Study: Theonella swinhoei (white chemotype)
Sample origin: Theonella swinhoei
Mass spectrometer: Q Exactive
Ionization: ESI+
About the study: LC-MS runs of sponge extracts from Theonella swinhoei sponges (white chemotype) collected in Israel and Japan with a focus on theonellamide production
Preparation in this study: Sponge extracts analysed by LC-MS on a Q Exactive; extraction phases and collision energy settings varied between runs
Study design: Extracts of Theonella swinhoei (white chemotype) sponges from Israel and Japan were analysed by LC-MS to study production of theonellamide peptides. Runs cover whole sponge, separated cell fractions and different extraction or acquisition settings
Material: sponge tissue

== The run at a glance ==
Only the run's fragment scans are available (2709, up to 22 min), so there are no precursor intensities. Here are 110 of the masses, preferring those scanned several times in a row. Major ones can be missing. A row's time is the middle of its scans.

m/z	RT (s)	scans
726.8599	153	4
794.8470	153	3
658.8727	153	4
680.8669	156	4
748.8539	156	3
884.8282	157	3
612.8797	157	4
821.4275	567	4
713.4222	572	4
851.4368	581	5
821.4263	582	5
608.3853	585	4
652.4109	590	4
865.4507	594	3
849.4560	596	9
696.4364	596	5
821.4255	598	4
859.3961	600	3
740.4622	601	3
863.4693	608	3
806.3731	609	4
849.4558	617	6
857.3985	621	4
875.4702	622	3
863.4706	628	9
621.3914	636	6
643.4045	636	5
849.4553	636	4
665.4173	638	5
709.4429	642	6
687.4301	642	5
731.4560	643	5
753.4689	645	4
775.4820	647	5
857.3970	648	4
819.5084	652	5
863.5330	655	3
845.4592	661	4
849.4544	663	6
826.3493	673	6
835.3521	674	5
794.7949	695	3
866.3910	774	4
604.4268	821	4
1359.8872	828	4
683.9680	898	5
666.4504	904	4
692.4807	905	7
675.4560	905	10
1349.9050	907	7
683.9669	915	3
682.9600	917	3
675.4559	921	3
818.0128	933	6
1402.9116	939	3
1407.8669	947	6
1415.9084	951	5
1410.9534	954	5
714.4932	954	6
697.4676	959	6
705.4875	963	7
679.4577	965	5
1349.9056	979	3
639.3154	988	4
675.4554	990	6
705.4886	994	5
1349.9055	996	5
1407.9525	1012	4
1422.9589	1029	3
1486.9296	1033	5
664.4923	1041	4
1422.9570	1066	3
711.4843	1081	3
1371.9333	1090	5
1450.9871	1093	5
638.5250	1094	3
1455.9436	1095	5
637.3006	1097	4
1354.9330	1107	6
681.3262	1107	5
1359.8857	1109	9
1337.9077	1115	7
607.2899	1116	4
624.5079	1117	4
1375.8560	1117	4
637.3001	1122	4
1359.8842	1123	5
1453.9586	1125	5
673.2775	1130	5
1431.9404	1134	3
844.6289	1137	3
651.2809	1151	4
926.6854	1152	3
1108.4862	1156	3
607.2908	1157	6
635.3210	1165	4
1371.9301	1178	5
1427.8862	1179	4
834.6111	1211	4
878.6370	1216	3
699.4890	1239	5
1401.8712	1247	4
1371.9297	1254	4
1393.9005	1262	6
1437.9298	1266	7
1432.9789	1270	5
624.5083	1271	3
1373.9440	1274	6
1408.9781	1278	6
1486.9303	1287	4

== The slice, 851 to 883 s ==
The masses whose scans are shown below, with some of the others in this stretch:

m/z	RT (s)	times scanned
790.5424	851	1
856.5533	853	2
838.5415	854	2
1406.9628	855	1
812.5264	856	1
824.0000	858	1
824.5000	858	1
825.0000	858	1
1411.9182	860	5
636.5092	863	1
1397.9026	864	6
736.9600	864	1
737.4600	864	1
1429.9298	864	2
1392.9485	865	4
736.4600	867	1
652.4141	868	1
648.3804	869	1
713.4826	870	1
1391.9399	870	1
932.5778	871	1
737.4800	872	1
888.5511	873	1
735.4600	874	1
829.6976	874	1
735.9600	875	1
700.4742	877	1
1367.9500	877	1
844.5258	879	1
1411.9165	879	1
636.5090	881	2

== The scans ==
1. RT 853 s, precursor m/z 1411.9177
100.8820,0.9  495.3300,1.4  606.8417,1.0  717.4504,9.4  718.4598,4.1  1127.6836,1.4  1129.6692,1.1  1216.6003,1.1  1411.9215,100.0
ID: Best ion formula, uncertain: C78H132NaO20+. This scan alone may not settle the call.

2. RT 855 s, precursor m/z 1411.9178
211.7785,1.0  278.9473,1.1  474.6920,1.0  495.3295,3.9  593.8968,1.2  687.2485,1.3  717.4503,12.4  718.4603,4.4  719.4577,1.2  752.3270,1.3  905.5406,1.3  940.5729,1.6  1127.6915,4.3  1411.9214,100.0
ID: Best ion formula, uncertain: C78H132NaO20+.

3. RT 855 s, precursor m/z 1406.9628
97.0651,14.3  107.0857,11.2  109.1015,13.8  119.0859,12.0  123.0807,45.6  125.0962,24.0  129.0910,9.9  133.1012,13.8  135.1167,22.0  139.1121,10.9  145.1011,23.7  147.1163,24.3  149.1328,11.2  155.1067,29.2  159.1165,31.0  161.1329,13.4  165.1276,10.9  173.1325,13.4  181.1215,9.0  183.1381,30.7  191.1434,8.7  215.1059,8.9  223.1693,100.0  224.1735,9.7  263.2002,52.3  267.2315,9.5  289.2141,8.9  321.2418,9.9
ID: Best ion formula, uncertain: C78H136NO20+. Estimated probability 0.51.
Peak assignments:
- 97.0651 C6H9O+
- 107.0857 C8H11+
- 109.1015 C8H13+
- 119.0859 C9H11+
- 123.0807 C8H11O+
- 125.0962 C8H13O+
- 129.0910 C7H13O2+
- 133.1012 C10H13+
- 135.1167 C10H15+
- 139.1121 C9H15O+
- 145.1011 C11H13+
- 149.1328 C11H17+
- 155.1067 C9H15O2+
- 159.1165 C12H15+
- 161.1329 C12H17+
- 165.1276 C11H17O+
- 173.1325 C13H17+
- 183.1381 C11H19O2+
- 191.1434 C13H19O+
- 223.1693 C14H23O2+

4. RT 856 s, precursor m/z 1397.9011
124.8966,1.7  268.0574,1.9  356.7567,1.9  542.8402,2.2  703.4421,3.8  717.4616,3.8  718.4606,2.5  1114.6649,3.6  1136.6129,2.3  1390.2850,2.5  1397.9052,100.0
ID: Best ion formula, uncertain: C77H130NaO20+. This scan alone may not settle the call.

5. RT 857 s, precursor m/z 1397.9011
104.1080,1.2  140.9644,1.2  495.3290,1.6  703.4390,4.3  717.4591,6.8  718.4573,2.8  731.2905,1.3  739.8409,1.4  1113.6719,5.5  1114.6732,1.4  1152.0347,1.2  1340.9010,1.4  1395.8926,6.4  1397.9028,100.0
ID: Best ion formula, uncertain: C77H130NaO20+. This scan alone may not settle the call.

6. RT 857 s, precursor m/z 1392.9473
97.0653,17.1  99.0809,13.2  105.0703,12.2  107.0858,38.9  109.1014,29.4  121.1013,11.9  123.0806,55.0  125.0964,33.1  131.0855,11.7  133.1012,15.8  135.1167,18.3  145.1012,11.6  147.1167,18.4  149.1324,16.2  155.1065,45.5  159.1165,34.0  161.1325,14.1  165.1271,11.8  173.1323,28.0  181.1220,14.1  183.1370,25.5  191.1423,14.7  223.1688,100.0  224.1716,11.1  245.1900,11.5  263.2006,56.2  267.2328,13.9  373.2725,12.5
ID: Best ion formula, uncertain: C77H134NO20+. Estimated probability 0.78.
Peak assignments:
- 97.0653 C6H9O+
- 99.0809 C6H11O+
- 105.0703 C8H9+
- 107.0858 C8H11+
- 109.1014 C8H13+
- 121.1013 C9H13+
- 123.0806 C8H11O+
- 125.0964 C8H13O+
- 131.0855 C10H11+
- 133.1012 C10H13+
- 135.1167 C10H15+
- 145.1012 C11H13+
- 147.1167 C11H15+
- 149.1324 C11H17+
- 155.1065 C9H15O2+
- 159.1165 C12H15+
- 161.1325 C12H17+
- 165.1271 C11H17O+
- 173.1323 C13H17+
- 245.1900 C17H25O+
- 263.2006 C17H27O2+
- 267.2328 C17H31O2+

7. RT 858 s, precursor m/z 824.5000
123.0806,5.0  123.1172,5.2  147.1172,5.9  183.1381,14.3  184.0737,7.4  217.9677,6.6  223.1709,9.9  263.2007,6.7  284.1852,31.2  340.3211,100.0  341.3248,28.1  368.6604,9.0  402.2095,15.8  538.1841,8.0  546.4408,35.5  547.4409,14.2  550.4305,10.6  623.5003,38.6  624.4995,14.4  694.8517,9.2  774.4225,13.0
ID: Fragments with one fitting formula: 147.1172 C11H15+, 123.1172 C9H15+.

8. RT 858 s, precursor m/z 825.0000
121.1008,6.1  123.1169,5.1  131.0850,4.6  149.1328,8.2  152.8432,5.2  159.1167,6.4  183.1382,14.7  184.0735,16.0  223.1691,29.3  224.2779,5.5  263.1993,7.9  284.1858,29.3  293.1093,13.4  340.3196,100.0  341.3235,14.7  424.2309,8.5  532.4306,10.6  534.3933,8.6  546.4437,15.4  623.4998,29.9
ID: Fragments with one fitting formula: 149.1328 C11H17+, 123.1169 C9H15+.

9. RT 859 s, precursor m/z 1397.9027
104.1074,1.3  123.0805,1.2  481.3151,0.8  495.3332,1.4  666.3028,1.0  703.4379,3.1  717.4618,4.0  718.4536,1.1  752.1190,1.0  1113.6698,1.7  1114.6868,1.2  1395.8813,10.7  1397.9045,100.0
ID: Best ion formula, uncertain: C77H130NaO20+. This scan alone may not settle the call.

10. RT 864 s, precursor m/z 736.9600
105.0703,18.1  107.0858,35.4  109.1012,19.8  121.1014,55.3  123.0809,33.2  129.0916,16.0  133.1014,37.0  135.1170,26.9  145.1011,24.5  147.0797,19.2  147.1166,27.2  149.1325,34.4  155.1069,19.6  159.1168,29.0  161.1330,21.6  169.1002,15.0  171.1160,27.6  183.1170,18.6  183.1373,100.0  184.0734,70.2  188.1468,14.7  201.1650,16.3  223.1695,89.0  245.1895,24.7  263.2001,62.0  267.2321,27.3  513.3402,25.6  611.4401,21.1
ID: Fragments with one fitting formula: 161.1330 C12H17+, 159.1168 C12H15+, 149.1325 C11H17+, 145.1011 C11H13+, 135.1170 C10H15+, 133.1014 C10H13+, 129.0916 C7H13O2+, 123.0809 C8H11O+, 121.1014 C9H13+, 109.1012 C8H13+, 107.0858 C8H11+, 105.0703 C8H9+.

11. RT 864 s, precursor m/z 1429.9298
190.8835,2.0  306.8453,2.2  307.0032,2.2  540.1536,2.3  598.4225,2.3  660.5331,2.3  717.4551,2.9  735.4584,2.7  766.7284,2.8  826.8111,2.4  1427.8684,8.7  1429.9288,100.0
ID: Best ion formula, uncertain: C78H134NaO21+. Another ion of the same compound would help confirm this.

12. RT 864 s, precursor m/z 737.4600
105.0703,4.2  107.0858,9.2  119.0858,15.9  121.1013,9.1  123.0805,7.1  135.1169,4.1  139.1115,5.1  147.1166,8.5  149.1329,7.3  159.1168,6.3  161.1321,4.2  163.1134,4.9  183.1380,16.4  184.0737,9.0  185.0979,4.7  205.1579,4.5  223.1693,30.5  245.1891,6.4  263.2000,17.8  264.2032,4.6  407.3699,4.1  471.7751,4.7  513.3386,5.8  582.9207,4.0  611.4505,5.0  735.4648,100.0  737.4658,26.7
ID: Fragments with one fitting formula: 159.1168 C12H15+, 149.1329 C11H17+, 121.1013 C9H13+, 119.0858 C9H11+, 107.0858 C8H11+.

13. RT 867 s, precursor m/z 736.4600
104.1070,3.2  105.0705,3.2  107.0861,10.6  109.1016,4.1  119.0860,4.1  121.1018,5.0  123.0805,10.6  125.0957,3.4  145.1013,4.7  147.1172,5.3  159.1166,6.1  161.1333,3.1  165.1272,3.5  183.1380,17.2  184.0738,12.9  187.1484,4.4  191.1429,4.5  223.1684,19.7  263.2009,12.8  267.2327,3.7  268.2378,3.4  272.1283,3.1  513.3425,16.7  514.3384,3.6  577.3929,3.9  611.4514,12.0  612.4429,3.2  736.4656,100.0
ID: Fragments with one fitting formula: 161.1333 C12H17+, 147.1172 C11H15+, 145.1013 C11H13+, 121.1018 C9H13+, 119.0860 C9H11+, 109.1016 C8H13+, 107.0861 C8H11+, 105.0705 C8H9+, 104.1070 C5H14NO+. Possible markers: 104.1070 (choline).

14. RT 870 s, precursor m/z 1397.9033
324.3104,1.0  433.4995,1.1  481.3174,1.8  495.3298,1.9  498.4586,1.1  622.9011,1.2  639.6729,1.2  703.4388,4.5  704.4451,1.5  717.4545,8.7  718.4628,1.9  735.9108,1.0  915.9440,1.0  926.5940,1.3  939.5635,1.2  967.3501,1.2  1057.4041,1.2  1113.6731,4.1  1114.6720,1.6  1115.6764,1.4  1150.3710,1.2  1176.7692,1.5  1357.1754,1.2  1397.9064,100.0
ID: Best ion formula, uncertain: C77H130NaO20+.

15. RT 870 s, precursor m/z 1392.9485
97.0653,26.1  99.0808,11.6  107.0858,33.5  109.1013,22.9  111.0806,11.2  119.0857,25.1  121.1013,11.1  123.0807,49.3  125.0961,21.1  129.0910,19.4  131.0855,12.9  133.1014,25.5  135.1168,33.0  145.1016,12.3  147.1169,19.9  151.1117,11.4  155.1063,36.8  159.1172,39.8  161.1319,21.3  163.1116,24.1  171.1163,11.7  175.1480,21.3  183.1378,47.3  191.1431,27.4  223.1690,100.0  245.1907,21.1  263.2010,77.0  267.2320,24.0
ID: Best ion formula, uncertain: C77H134NO20+. Estimated probability 0.78.
Peak assignments:
- 97.0653 C6H9O+
- 99.0808 C6H11O+
- 107.0858 C8H11+
- 109.1013 C8H13+
- 111.0806 C7H11O+
- 119.0857 C9H11+
- 121.1013 C9H13+
- 123.0807 C8H11O+
- 125.0961 C8H13O+
- 129.0910 C7H13O2+
- 131.0855 C10H11+
- 133.1014 C10H13+
- 135.1168 C10H15+
- 145.1016 C11H13+
- 147.1169 C11H15+
- 151.1117 C10H15O+
- 155.1063 C9H15O2+
- 159.1172 C12H15+
- 163.1116 C11H15O+
- 175.1480 C13H19+
- 183.1378 C11H19O2+
- 191.1431 C13H19O+
- 245.1907 C17H25O+
- 263.2010 C17H27O2+
- 267.2320 C17H31O2+

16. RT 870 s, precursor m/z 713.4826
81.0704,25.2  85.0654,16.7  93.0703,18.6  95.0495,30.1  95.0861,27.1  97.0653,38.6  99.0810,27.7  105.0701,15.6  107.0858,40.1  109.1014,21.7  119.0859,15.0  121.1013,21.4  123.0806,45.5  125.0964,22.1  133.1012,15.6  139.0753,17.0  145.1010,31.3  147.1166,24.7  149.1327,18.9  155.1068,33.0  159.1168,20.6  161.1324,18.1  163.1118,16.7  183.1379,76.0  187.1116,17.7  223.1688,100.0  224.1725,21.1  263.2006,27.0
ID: Fragments with one fitting formula: 161.1324 C12H17+, 159.1168 C12H15+, 149.1327 C11H17+, 133.1012 C10H13+, 125.0964 C8H13O+, 121.1013 C9H13+, 119.0859 C9H11+, 109.1014 C8H13+, 107.0858 C8H11+, 105.0701 C8H9+, 99.0810 C6H11O+, 97.0653 C6H9O+, 95.0861 C7H11+, 95.0495 C6H7O+, 93.0703 C7H9+, 85.0654 C5H9O+, 81.0704 C6H9+.

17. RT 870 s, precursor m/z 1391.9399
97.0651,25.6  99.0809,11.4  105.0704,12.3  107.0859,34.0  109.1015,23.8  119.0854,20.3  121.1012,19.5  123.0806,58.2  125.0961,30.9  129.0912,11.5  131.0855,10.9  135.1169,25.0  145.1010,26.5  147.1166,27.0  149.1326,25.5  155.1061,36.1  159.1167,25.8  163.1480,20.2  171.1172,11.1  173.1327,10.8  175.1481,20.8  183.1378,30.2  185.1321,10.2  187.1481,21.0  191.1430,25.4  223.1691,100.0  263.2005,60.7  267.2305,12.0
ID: Best ion formula, uncertain: C78H133O20+. The selected precursor is its M+2 isotope peak. Estimated probability 0.78.

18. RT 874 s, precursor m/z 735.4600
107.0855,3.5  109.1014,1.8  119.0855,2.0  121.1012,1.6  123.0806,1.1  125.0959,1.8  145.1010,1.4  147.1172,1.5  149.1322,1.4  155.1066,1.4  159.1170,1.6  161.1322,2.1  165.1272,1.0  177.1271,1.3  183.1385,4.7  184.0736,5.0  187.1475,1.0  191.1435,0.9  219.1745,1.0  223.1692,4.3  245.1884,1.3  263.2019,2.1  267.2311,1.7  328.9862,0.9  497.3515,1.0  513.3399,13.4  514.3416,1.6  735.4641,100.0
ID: Fragments with one fitting formula: 159.1170 C12H15+, 147.1172 C11H15+, 121.1012 C9H13+, 119.0855 C9H11+, 109.1014 C8H13+, 107.0855 C8H11+.

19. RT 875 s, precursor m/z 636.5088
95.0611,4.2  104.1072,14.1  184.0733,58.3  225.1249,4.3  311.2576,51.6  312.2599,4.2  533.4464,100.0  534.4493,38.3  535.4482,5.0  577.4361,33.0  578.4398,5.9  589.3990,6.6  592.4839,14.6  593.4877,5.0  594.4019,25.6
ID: Precursor loses C3H9N to 577.4361. Fragments with one fitting formula: 104.1072 C5H14NO+.

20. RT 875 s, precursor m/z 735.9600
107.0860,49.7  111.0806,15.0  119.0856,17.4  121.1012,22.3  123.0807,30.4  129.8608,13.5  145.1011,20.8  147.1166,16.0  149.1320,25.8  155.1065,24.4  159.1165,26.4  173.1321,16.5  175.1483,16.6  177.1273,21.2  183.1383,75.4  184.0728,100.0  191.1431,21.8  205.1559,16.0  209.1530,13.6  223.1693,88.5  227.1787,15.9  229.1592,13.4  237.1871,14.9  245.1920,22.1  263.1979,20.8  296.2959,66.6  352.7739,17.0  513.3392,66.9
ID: Fragments with one fitting formula: 145.1011 C11H13+, 123.0807 C8H11O+, 121.1012 C9H13+, 119.0856 C9H11+, 107.0860 C8H11+.

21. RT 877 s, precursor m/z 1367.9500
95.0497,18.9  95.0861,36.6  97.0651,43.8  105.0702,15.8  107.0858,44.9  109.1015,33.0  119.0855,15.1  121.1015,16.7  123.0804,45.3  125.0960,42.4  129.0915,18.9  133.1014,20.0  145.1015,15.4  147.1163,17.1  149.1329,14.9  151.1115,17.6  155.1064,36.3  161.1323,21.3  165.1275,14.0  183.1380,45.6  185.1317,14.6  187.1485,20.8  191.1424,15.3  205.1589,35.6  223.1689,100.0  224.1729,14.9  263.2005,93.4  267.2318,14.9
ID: Fragments with one fitting formula: 149.1329 C11H17+, 145.1015 C11H13+, 133.1014 C10H13+, 129.0915 C7H13O2+, 121.1015 C9H13+, 119.0855 C9H11+, 109.1015 C8H13+, 107.0858 C8H11+, 105.0702 C8H9+, 97.0651 C6H9O+, 95.0861 C7H11+, 95.0497 C6H7O+.

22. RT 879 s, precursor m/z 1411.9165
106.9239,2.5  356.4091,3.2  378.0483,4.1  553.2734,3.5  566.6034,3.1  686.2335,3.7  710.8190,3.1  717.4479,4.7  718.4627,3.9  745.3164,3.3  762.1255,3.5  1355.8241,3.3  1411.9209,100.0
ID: Best ion formula, uncertain: C78H132NaO20+. This scan alone may not settle the call.

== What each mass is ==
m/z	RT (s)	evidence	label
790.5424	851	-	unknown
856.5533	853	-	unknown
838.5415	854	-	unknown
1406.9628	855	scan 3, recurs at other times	tentatively C78H136NO20+ (perhaps background, or a peak's tail)
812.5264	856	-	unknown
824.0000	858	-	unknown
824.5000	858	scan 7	unknown
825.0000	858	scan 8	unknown
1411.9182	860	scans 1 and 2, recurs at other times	tentatively C78H132NaO20+ (perhaps background, or a peak's tail)
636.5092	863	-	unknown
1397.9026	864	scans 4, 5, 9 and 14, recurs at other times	tentatively C77H130NaO20+ (perhaps background, or a peak's tail)
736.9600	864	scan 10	unknown
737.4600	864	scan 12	unknown
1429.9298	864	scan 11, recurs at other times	tentatively C78H134NaO21+ (perhaps background, or a peak's tail)
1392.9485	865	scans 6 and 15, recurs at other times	tentatively C77H134NO20+ (perhaps background, or a peak's tail)
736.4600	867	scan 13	unknown
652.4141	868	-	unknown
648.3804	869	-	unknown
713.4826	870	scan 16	unknown
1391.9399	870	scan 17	perhaps an isotope peak of C78H133O20+
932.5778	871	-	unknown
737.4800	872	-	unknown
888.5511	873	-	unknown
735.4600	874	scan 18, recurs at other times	unknown (perhaps background, or a peak's tail)
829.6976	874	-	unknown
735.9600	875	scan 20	unknown
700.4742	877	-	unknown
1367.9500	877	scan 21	unknown
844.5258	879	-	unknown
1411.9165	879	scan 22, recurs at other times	tentatively C78H132NaO20+ (perhaps background, or a peak's tail)
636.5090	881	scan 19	unknown